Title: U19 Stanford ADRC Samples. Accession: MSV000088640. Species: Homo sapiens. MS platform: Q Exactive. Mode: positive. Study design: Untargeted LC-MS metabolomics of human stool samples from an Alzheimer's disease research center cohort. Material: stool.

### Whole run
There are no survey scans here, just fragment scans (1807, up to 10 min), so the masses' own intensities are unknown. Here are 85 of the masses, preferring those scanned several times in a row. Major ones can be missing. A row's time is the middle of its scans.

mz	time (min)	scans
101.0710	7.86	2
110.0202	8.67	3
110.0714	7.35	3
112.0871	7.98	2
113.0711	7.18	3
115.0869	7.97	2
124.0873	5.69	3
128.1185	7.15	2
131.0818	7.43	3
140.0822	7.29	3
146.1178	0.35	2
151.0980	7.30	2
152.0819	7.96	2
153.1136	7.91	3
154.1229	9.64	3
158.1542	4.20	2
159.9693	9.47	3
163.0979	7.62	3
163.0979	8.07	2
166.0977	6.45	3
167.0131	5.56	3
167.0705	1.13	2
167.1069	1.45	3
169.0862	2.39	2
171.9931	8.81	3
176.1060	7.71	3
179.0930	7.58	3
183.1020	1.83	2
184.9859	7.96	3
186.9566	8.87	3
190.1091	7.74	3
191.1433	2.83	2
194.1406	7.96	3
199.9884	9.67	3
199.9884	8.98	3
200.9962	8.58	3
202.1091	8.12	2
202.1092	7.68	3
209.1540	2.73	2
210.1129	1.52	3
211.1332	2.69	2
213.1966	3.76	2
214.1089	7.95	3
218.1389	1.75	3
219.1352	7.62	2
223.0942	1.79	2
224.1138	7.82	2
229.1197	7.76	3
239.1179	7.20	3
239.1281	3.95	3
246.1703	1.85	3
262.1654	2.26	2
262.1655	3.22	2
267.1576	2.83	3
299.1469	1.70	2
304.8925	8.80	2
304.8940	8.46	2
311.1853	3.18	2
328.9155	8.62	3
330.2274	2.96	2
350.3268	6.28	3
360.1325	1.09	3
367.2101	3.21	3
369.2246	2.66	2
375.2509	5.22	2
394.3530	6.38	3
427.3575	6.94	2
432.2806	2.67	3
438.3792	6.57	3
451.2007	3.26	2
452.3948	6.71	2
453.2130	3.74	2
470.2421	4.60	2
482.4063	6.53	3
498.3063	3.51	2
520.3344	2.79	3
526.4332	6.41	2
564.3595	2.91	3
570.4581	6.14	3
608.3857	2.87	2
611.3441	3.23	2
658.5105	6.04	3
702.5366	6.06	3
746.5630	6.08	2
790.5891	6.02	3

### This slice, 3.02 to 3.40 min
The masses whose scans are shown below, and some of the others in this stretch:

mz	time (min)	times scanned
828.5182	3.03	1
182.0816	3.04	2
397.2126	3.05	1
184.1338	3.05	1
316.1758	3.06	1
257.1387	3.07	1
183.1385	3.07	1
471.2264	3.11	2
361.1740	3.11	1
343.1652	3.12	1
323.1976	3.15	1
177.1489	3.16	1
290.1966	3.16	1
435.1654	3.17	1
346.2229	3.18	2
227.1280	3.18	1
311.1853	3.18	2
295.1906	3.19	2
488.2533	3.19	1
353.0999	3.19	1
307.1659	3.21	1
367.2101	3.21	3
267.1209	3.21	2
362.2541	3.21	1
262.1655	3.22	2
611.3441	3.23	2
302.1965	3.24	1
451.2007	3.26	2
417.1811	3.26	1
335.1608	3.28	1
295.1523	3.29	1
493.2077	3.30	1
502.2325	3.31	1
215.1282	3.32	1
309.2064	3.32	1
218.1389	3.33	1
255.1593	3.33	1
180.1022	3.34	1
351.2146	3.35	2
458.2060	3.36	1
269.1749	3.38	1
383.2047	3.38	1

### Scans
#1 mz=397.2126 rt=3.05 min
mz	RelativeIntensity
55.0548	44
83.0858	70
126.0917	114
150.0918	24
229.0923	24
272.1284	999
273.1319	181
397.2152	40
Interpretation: Best ion formula, uncertain: C23H29N2O4+. Estimated probability 0.67.

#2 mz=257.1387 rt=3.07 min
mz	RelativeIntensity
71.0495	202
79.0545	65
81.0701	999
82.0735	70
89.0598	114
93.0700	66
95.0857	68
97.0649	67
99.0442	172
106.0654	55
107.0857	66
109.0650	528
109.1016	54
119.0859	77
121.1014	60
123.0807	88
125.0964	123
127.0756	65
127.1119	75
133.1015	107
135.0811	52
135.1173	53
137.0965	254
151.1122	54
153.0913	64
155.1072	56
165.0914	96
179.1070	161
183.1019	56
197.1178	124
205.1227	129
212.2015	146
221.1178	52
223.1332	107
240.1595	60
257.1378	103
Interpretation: Composition C13H21O5+; not identified further. A better scan would help confirm this. Estimated probability 0.98.

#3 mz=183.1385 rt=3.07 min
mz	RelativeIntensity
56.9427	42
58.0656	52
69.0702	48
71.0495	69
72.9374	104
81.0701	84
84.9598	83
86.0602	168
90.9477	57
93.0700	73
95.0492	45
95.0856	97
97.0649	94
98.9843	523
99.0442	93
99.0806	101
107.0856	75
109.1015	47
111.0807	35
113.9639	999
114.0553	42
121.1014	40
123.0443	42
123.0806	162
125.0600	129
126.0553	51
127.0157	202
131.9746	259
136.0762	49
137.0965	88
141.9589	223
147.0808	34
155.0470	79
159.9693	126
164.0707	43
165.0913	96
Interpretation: Likely formula C11H18O2 ([M+H]+, ion C11H19O2+). Some main peaks are unassigned, so the spectrum may be mixed.

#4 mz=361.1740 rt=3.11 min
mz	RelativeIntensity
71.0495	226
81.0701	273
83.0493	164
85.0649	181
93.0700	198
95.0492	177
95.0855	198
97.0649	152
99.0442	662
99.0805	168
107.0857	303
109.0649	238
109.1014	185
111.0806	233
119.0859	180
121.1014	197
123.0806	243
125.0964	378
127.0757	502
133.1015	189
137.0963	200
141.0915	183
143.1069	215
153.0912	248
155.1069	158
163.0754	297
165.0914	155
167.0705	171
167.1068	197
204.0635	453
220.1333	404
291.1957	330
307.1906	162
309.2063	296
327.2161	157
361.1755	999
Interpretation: Best ion formula, uncertain: C17H26N2NaO5+. This ion alone may not settle the call. Estimated probability 0.58.

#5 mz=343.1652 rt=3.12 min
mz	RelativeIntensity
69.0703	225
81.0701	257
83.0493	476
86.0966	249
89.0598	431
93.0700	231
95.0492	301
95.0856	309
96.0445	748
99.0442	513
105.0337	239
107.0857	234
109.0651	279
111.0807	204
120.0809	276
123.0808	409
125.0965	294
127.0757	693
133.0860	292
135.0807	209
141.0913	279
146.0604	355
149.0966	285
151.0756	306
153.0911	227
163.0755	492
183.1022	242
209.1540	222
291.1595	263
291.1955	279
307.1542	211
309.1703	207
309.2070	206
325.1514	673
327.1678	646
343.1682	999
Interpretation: Fragments with one fitting formula: 127.0757 C7H11O2+, 99.0442 C5H7O2+, 96.0445 C5H6NO+, 89.0598 C4H9O2+, 83.0493 C5H7O+. Possible markers: 89.0598 (polyethylene glycol unit).

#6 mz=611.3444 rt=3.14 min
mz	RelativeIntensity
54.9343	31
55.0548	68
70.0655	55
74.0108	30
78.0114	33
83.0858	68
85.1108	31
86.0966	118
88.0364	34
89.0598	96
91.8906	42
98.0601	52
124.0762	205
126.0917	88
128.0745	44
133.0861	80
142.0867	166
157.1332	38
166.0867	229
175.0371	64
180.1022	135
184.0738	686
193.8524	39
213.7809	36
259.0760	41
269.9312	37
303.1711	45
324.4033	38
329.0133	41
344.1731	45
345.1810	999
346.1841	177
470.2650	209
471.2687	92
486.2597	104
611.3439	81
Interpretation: Fragments with one fitting formula: 142.0867 C7H12NO2+, 126.0917 C7H12NO+, 124.0762 C7H10NO+, 89.0598 C4H9O2+, 86.0966 C5H12N+.

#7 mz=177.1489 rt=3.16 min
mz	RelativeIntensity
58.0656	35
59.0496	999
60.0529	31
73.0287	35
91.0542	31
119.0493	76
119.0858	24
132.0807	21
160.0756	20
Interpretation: Likely formula C9H20O3 ([M+H]+, ion C9H21O3+). Estimated probability 0.79.
Ranked candidates for C9H20O3 [M+H]+: 0.21 1-(1-propoxypropan-2-yloxy)propan-2-ol, CCCOCC(C)OCC(C)O; 0.79 none of these

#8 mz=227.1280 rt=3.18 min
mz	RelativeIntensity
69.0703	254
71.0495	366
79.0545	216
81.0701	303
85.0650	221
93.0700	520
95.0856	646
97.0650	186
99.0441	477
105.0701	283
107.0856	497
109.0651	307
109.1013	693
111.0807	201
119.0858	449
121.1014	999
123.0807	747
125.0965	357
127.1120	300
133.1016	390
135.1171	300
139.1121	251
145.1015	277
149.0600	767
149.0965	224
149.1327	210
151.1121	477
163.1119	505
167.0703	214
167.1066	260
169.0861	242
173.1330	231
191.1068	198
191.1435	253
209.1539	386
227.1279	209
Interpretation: Likely formula C12H18O4 ([M+H]+, ion C12H19O4+). Estimated probability 0.76.

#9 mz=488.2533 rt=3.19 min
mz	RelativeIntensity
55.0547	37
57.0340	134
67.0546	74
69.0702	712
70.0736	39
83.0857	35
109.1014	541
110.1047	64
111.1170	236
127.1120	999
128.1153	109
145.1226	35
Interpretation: Best ion formula, uncertain: C20H42NO10S+. This ion alone may not settle the call. Estimated probability 0.70.

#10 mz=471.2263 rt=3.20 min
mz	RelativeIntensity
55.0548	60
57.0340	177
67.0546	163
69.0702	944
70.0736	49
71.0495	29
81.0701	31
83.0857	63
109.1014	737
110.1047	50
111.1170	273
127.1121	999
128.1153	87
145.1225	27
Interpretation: Best ion formula, uncertain: C20H39O10S+. This ion alone may not settle the call. Estimated probability 0.68.

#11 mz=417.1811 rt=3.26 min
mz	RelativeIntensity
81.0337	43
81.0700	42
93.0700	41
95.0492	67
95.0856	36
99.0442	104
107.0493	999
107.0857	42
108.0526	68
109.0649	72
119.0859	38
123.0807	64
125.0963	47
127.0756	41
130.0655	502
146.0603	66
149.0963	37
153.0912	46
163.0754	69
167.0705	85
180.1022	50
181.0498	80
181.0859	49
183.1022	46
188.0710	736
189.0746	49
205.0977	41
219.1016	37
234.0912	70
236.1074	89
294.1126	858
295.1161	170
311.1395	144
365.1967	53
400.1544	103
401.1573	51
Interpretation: Likely formula C25H24N2O4 ([M+H]+, ion C25H25N2O4+). Estimated probability 0.76.

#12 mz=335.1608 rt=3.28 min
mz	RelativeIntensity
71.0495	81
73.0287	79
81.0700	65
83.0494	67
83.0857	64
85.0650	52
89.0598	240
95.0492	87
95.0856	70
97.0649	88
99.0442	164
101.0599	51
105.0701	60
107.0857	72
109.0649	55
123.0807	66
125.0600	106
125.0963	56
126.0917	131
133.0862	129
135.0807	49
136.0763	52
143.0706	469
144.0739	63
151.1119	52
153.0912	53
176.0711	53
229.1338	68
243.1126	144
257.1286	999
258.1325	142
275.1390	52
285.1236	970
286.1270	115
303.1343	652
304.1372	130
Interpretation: Likely formula C17H22N2O5 ([M+H]+, ion C17H23N2O5+). Estimated probability 0.82.

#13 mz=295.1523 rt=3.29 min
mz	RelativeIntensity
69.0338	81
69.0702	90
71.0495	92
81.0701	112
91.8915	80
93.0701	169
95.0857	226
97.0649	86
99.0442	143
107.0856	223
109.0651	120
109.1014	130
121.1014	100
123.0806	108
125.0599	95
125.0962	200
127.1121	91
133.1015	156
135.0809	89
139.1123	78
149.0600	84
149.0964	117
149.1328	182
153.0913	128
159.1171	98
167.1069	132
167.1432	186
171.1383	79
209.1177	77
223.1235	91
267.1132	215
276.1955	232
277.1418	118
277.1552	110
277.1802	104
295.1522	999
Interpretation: Composition C14H24NaO5+; not identified further. This ion alone may not settle the call. Estimated probability 0.95.

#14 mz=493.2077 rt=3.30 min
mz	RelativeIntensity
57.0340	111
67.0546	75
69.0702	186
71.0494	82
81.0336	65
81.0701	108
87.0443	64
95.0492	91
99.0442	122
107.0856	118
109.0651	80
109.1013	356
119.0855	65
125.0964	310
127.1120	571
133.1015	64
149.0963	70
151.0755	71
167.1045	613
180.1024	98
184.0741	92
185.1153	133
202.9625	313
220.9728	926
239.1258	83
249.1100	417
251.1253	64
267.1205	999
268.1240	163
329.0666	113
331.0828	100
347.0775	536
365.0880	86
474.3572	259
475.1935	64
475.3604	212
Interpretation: Best ion formula, uncertain: C20H38NaO10S+. Estimated probability 0.74.

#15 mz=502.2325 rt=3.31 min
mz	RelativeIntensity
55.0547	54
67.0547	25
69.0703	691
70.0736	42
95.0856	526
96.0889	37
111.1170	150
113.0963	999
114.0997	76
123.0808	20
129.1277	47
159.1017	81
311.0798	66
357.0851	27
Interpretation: Ranked ion formulas (unconfirmed): C20H40NO11S+, score 0.12. Fragments with one fitting formula: 159.1017 C8H15O3+, 113.0963 C7H13O+, 111.1170 C8H15+, 95.0856 C7H11+, 69.0703 C5H9+.

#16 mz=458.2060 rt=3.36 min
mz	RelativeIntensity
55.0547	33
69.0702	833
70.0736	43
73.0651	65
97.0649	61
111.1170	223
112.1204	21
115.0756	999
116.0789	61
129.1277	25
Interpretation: Ranked ion formulas (unconfirmed): C18H36NO10S+, score 0.21. Fragments with one fitting formula: 115.0756 C6H11O2+, 111.1170 C8H15+, 97.0649 C6H9O+, 73.0651 C4H9O+, 69.0702 C5H9+.

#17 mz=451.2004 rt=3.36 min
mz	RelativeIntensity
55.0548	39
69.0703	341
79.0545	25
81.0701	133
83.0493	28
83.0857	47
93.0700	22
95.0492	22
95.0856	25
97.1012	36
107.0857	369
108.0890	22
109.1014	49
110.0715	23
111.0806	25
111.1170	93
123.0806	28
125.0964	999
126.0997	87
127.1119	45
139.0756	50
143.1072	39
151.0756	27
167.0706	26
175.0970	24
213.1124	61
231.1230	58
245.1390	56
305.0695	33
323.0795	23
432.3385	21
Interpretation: Ranked ion formulas (unconfirmed): C20H37O7P2+, score 0.31. Fragments with one fitting formula: 125.0964 C8H13O+, 111.1170 C8H15+, 107.0857 C8H11+, 81.0701 C6H9+, 69.0703 C5H9+.

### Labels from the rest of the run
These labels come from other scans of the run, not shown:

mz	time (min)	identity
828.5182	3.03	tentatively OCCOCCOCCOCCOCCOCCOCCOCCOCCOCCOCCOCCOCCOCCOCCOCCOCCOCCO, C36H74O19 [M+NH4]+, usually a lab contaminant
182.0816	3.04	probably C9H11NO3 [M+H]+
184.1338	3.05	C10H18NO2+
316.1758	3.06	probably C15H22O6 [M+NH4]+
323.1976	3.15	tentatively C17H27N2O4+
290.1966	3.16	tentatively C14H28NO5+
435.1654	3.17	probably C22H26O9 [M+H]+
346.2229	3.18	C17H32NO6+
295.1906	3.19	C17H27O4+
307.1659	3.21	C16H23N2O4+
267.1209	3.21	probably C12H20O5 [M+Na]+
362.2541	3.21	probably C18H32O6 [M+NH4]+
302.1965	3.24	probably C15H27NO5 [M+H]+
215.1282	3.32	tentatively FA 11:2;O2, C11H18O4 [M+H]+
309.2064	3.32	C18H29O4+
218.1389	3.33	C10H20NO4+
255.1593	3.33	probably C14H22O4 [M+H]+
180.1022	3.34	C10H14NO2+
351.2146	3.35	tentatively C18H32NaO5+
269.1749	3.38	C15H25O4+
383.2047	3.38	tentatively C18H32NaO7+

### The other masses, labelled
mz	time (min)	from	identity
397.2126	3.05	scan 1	tentatively C23H29N2O4+
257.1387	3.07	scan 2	probably C13H21O5+
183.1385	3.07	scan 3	probably C11H18O2 [M+H]+ (the spectrum may be mixed)
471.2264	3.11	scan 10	tentatively C20H39O10S+
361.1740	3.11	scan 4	tentatively C17H26N2NaO5+
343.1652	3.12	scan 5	no label
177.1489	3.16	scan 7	probably C9H20O3 [M+H]+
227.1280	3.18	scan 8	probably C12H18O4 [M+H]+
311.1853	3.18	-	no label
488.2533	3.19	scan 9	tentatively C20H42NO10S+
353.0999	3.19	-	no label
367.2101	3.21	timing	probably [M+Na]+ of the molecule that gives 362.2541 (C18H32O6)
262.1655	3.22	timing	probably [M+NH4]+ of the molecule that gives 267.1209 (C12H20O5)
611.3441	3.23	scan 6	no label
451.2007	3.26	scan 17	no label
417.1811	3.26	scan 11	probably C25H24N2O4 [M+H]+
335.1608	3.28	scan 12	probably C17H22N2O5 [M+H]+
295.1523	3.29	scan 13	probably C14H24NaO5+
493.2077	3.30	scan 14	tentatively C20H38NaO10S+
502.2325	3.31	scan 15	no label
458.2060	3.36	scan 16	no label

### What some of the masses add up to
- At 3.21 min, 2 masses probably come from one molecule, C12H20O5: 267.1209 [M+Na]+ and 262.1655 [M+NH4]+.
- At 3.21 min, 2 masses probably come from one molecule, C18H32O6: 362.2541 [M+NH4]+ and 367.2101 [M+Na]+.